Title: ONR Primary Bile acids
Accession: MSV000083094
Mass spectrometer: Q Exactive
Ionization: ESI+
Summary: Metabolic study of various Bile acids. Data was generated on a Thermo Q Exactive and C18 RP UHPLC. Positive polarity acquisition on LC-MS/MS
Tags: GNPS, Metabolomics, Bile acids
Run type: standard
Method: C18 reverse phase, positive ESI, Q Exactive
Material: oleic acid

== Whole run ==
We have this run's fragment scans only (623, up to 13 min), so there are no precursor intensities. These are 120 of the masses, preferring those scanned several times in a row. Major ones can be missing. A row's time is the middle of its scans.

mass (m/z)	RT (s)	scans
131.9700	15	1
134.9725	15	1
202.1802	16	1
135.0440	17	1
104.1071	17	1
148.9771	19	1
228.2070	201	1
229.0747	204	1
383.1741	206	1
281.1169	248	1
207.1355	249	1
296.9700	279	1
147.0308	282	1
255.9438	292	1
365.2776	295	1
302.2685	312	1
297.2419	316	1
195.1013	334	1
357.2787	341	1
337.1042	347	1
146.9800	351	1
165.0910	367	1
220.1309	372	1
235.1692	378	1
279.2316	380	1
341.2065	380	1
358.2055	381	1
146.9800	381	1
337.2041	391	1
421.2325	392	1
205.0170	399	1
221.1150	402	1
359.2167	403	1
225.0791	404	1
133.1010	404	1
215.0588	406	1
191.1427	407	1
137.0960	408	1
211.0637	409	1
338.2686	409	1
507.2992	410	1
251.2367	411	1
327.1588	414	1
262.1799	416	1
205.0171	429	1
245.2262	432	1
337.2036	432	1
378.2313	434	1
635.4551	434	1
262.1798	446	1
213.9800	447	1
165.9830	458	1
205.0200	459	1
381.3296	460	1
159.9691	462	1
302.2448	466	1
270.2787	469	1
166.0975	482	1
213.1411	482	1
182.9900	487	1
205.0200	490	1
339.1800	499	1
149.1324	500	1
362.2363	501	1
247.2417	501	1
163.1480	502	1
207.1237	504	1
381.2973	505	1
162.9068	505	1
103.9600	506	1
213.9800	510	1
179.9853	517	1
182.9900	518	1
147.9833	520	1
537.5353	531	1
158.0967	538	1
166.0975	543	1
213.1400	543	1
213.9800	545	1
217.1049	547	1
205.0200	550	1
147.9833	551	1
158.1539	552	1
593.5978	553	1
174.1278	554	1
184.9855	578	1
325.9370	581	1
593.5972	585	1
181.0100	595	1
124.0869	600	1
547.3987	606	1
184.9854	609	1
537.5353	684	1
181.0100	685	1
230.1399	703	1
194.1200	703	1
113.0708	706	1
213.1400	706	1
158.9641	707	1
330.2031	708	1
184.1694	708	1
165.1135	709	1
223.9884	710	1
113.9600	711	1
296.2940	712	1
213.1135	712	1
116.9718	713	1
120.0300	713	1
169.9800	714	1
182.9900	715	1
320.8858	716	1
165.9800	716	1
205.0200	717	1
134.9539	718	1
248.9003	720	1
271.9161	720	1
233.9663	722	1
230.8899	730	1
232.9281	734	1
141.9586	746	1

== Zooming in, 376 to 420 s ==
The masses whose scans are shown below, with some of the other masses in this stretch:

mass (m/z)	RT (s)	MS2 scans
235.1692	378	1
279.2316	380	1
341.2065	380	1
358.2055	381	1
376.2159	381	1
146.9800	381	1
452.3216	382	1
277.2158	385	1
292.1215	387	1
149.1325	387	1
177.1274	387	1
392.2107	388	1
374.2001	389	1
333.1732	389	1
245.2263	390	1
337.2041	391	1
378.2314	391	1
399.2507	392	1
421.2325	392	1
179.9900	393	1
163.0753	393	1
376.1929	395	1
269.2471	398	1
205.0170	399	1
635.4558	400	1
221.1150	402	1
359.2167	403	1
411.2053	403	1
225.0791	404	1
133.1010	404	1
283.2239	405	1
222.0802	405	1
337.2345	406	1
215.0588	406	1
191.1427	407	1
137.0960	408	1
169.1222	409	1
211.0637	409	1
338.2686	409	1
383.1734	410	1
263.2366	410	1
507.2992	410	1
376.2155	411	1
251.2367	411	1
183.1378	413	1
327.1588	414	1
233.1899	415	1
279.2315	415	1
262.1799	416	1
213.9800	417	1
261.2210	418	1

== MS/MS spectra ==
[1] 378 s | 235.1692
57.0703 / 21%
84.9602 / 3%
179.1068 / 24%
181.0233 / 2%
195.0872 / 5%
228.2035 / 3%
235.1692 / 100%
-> Ion C15H23O2+, likely [M+H]+ of C15H22O2; structure open. Estimated probability 0.97.
Chance of each structure for C15H22O2 [M+H]+: 3,5-Ditert-butyl-4-hydroxybenzaldehyde, CC(C)(C)c1cc(C=O)cc(C(C)(C)C)c1O: 47%; 3,5-Di-tert-butylsalicylaldehyde, CC(C)(C)c1cc(C=O)c(O)c(C(C)(C)C)c1: 4%; none of these: 49%

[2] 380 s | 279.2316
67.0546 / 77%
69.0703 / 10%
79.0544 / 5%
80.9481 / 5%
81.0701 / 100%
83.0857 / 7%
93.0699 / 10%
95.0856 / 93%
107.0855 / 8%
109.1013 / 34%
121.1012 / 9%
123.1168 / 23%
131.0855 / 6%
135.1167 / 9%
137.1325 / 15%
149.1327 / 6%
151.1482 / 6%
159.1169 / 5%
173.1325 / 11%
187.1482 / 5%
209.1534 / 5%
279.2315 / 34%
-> Composition C18H31O2+; not identified further. Estimated probability 1.00. Class: Fatty Acyls.

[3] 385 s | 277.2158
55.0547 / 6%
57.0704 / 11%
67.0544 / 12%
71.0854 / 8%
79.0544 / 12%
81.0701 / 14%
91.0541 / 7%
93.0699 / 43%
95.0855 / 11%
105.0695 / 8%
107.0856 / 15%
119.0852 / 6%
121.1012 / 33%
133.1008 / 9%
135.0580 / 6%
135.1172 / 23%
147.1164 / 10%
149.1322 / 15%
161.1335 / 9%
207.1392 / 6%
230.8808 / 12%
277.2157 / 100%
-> Fragment formulas: 149.1322 C11H17+, 135.1172 C10H15+, 121.1012 C9H13+, 107.0856 C8H11+, 93.0699 C7H9+, 81.0701 C6H9+. Composition C18H29O2+; not identified further. Estimated probability 1.00. Class: Fatty Acyls.

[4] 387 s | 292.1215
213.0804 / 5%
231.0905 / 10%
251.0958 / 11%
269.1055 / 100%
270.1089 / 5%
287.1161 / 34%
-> Likely metal adduct ion. Estimated probability 0.78.

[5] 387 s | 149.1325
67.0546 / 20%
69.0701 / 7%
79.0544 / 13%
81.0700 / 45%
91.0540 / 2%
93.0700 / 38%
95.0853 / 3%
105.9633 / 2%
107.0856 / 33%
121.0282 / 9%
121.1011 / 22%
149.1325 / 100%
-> Fragments: 121.1011 C9H13+, 107.0856 C8H11+, 93.0700 C7H9+, 81.0700 C6H9+, 79.0544 C6H7+, 67.0546 C5H7+. Composition C11H17+; not identified further. Estimated probability 1.00.

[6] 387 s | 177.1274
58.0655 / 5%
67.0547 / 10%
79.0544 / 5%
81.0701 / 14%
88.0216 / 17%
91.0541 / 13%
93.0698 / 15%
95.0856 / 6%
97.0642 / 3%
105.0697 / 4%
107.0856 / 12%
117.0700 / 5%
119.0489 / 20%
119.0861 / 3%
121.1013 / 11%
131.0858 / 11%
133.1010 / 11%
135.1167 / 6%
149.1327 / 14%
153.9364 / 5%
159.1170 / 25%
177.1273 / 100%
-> Composition C12H17O+; not identified further. Estimated probability 1.00.

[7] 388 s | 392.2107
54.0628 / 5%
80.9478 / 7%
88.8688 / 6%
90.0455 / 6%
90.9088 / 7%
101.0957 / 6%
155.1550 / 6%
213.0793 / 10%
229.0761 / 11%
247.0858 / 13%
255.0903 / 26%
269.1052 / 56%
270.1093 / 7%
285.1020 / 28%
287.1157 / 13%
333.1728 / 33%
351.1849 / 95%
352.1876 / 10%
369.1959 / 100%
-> Probably not a sample metabolite as such: iron adduct ion, FeC18H37N2O2Na+. Estimated probability 0.63.

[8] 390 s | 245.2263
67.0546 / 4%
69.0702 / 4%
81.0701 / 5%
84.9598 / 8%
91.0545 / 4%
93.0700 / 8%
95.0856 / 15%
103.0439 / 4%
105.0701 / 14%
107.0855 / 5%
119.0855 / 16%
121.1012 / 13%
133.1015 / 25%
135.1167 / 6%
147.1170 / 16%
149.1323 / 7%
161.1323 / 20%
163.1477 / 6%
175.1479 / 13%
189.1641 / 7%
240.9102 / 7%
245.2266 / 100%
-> Composition C18H29+; not identified further. Estimated probability 1.00.

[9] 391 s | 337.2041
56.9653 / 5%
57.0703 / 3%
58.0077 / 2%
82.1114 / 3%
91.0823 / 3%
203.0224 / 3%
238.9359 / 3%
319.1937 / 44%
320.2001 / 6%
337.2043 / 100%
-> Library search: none. Tentative formulas, best first: C16H33O5S+, score 0.21; C19H30ClN2O+, score 0.20; C18H30N2O2P+, score 0.09. Mass differences fit H2O to 319.1937.

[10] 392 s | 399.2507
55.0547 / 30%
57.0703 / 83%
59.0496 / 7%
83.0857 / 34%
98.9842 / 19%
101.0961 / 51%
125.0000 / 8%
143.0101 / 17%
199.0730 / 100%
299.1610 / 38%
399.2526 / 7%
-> [M+H]+ of C18H39O7P: Tri(butoxyethyl)phosphate, CCCCOCCOP(=O)(OCCOCCCC)OCCOCCCC. Estimated probability 0.97. Class: Organic phosphoric acids and derivatives.
Chance of each structure for C18H39O7P [M+H]+: Tri(butoxyethyl)phosphate, CCCCOCCOP(=O)(OCCOCCCC)OCCOCCCC: 97%; none of these: 3%

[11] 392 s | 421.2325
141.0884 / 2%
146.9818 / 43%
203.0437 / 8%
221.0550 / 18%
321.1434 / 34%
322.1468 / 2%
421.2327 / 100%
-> Appears at about the same time as scan 10, and together they fit one molecule, C18H39O7P, as [M+H]+ there and [M+Na]+ here. The ion is then C18H39NaO7P+.
Chance of each structure for C18H39O7P [M+Na]+: Tri(butoxyethyl)phosphate, CCCCOCCOP(=O)(OCCOCCCC)OCCOCCCC: 17%; none of these: 83%

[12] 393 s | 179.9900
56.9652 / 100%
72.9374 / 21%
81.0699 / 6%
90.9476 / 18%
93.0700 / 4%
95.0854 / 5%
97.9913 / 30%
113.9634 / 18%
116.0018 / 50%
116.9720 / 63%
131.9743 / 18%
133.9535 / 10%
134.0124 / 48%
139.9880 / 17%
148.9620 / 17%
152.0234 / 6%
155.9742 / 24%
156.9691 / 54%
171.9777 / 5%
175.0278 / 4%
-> Likely inorganic or metal-containing ion. Estimated probability 0.80.

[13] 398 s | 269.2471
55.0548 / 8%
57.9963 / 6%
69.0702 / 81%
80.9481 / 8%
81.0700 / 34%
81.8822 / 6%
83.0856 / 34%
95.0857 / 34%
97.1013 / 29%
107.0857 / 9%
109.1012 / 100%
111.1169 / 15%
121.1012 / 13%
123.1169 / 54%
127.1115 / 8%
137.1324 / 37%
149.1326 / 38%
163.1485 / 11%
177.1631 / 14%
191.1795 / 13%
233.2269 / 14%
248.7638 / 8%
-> Ion C17H33O2+, likely [M+H]+ of C17H32O2; structure open. Estimated probability 0.85.
Chance of each structure for C17H32O2 [M+H]+: CC(O)CC1C(C)(O)CCC2C(C)(C)CCCC21C: 16%; none of these: 84%

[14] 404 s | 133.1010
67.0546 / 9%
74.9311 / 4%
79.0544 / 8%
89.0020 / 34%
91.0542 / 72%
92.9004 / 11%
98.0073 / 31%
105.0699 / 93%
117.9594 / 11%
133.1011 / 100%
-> Composition C10H13+; not identified further. Estimated probability 1.00.

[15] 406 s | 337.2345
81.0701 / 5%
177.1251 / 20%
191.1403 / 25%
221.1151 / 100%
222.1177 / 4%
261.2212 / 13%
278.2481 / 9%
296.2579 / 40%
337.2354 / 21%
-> Ion formula probably C18H34NaO4+. Another ion of the same compound would help confirm this. Estimated probability 0.66.

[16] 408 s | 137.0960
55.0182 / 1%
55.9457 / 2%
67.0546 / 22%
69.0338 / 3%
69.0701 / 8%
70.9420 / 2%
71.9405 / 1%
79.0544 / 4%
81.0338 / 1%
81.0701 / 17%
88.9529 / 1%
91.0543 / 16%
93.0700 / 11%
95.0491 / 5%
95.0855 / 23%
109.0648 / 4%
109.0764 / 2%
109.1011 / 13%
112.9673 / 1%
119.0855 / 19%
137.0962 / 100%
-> Assigned product ions: 95.0855 C7H11+, 67.0546 C5H7+. Composition C9H13O+; not identified further. Estimated probability 1.00.
Chance of each structure for C9H12O [M+H]+: 4-Ethyl-2-methylphenol, CCc1ccc(O)c(C)c1: 5%; 2-Ethyl-6-methylphenol, CCc1cccc(C)c1O: 4%; Cc1ccc(C(C)O)cc1: 4%; 2-Ethyl-4-methylphenol, CCc1cc(C)ccc1O: 3%; none of these: 84%

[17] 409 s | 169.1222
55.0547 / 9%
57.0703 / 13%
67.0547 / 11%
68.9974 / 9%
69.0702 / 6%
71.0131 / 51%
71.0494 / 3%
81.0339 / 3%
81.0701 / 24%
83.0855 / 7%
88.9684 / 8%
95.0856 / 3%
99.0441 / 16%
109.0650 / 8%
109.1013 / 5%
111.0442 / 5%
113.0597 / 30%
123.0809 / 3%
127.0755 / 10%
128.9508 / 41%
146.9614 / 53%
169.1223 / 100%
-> Assigned ions: 113.0597 C6H9O2+, 99.0441 C5H7O2+, 81.0701 C6H9+, 71.0131 C3H3O2+, 67.0547 C5H7+, 57.0703 C4H9+. Ion C10H17O2+, likely [M+H]+ of C10H16O2; structure open. Estimated probability 0.93.
Chance of each structure for C10H16O2 [M+H]+: dec-1-ene-1,3-dione, CCCCCCCC(=O)C=C=O: 30%; 4-heptyloxet-2-one, CCCCCCCC1=CC(=O)O1: 4%; 3-octylideneoxiran-2-one, CCCCCCCC=C1OC1=O: 3%; none of these: 63%

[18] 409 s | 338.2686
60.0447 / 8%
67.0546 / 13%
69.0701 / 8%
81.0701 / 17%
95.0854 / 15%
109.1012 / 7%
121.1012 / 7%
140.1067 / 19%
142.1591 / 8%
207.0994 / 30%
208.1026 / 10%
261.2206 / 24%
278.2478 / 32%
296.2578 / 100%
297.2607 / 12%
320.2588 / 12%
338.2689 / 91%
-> Composition C20H36NO3+; not identified further. Estimated probability 0.99.
Chance of each structure for C20H35NO3 [M+H]+: 2-acetamidooctadeca-9,12-dienoic acid, CCCCCC=CCC=CCCCCCCC(NC(C)=O)C(=O)O: 25%; [(2S,3R,11E)-2-acetamidohexadeca-11,15-dien-3-yl] acetate, C=CCCC=CCCCCCCCC(OC(C)=O)C(C)NC(C)=O: 12%; CC(=O)NCCCCCC=CCC=CCCCCCCCC(=O)O (in silico): 3%; none of these: 60%

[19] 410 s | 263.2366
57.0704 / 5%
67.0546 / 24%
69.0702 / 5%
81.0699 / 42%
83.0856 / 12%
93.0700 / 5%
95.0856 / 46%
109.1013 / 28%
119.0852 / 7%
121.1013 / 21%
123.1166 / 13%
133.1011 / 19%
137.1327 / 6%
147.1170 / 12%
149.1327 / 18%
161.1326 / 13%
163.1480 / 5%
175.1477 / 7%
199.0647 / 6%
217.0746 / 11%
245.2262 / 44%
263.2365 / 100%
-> Fragment formulas: 245.2262 C18H29+, 95.0856 C7H11+, 81.0699 C6H9+. Composition C18H31O+; not identified further. Estimated probability 1.00. Class: Fatty Acyls.

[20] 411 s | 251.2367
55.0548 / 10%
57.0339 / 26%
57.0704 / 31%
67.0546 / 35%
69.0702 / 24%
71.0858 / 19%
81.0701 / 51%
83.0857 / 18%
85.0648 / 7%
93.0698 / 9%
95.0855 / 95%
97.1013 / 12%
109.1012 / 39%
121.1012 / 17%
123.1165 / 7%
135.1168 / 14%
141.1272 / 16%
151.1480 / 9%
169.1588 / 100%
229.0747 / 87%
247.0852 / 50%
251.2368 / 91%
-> Ion C17H31O+, likely [M+H]+ of C17H30O; structure open. Estimated probability 0.84. Class: Organooxygen compounds.
Chance of each structure for C17H30O [M+H]+: CCCCCCCCC(=O)C=CC1CCCCC1 (in silico): 11%; none of these: 89%

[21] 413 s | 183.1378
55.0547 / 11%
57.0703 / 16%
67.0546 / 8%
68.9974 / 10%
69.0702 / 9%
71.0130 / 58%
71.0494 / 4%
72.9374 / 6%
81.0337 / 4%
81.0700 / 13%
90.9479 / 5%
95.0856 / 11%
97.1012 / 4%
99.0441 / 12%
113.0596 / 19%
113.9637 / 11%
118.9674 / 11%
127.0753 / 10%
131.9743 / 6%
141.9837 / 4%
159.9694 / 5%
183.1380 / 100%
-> Assigned ions: 113.0596 C6H9O2+, 71.0130 C3H3O2+. Ion C11H19O2+, likely [M+H]+ of C11H18O2; structure open. Estimated probability 0.93.
Chance of each structure for C11H18O2 [M+H]+: 2-hexyl-2,3-dihydropyran-4-one, CCCCCCC1CC(=O)C=CO1: 18%; 4-hexyl-3-hydroxycyclopent-2-en-1-one, CCCCCCC1CC(=O)C=C1O: 4%; 3-methyl-2-pentyl-2,3-dihydropyran-4-one, CCCCCC1OC=CC(=O)C1C: 4%; 2-methyl-2-pentyl-3H-pyran-4-one, CCCCCC1(C)CC(=O)C=CO1: 4%; none of these: 70%

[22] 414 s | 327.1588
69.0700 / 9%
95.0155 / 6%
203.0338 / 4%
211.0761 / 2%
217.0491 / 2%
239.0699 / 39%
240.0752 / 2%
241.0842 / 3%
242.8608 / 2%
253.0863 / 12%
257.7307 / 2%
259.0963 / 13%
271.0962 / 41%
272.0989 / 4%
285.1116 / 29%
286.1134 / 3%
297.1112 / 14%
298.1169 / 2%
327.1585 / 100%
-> Composition C20H23O4+; not identified further. Estimated probability 1.00. Class: Coumarins and derivatives.

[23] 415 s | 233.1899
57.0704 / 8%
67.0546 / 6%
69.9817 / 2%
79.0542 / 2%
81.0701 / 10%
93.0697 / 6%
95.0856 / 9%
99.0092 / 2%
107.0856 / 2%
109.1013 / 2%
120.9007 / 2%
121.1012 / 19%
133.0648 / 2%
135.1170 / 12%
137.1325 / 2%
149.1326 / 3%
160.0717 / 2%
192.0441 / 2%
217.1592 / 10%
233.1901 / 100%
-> Composition C16H25O+; not identified further. Estimated probability 1.00.

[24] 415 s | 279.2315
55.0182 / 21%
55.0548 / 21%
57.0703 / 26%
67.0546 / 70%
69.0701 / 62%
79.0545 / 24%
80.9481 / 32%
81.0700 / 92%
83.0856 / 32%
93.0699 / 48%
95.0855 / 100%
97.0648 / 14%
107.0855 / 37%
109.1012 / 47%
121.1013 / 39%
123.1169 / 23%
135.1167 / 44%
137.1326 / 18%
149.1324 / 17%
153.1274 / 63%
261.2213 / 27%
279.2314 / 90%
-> Composition C18H31O2+; not identified further. Estimated probability 1.00. Class: Fatty Acyls.

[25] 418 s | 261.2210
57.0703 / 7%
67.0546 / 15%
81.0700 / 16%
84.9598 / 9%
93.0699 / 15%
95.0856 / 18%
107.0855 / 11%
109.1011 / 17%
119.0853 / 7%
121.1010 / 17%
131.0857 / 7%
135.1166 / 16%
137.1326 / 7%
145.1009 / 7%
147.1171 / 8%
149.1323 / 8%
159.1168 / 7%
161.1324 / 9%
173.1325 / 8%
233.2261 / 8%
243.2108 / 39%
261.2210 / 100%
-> Composition C18H29O+; not identified further. Estimated probability 1.00. Class: Fatty Acyls.

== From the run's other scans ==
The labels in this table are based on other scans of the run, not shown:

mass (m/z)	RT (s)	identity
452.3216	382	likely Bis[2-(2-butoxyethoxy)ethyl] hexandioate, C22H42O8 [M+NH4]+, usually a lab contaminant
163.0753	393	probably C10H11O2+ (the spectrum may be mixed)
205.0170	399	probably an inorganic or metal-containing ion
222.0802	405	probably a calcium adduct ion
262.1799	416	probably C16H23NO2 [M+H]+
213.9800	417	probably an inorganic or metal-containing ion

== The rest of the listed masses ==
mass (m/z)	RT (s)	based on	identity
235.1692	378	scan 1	probably C15H22O2 [M+H]+
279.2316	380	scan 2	C18H31O2+
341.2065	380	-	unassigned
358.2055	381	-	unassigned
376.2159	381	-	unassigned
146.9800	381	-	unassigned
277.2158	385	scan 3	C18H29O2+
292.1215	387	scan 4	probably a metal adduct ion
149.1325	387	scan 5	C11H17+
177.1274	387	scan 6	C12H17O+
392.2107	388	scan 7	probably an iron adduct ion
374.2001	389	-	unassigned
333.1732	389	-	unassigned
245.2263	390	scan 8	C18H29+
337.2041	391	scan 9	unassigned
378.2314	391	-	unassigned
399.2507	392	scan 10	Tri(butoxyethyl)phosphate, C18H39O7P [M+H]+, usually a lab contaminant
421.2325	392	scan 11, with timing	probably [M+Na]+ of the molecule that gives 399.2507 (Tri(butoxyethyl)phosphate), usually a lab contaminant
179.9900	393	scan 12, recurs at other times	probably an inorganic or metal-containing ion (perhaps background, or a peak's tail)
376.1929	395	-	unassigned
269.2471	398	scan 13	probably C17H32O2 [M+H]+
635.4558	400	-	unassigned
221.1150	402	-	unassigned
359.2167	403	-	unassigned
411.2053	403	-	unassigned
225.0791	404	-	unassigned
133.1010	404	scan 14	C10H13+
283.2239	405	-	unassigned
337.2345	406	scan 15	tentatively C18H34NaO4+
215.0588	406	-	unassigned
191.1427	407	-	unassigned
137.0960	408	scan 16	C9H13O+
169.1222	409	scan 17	probably C10H16O2 [M+H]+
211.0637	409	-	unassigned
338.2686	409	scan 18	C20H36NO3+
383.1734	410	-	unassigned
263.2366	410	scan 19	C18H31O+
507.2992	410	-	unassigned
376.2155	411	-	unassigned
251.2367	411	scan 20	probably C17H30O [M+H]+
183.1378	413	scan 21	probably C11H18O2 [M+H]+
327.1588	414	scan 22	C20H23O4+
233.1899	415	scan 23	C16H25O+
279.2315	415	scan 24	C18H31O2+
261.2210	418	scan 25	C18H29O+

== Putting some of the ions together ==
- At 392 s, 2 masses probably come from one molecule, Tri(butoxyethyl)phosphate (C18H39O7P), usually a lab contaminant: 399.2507 [M+H]+ and 421.2325 [M+Na]+.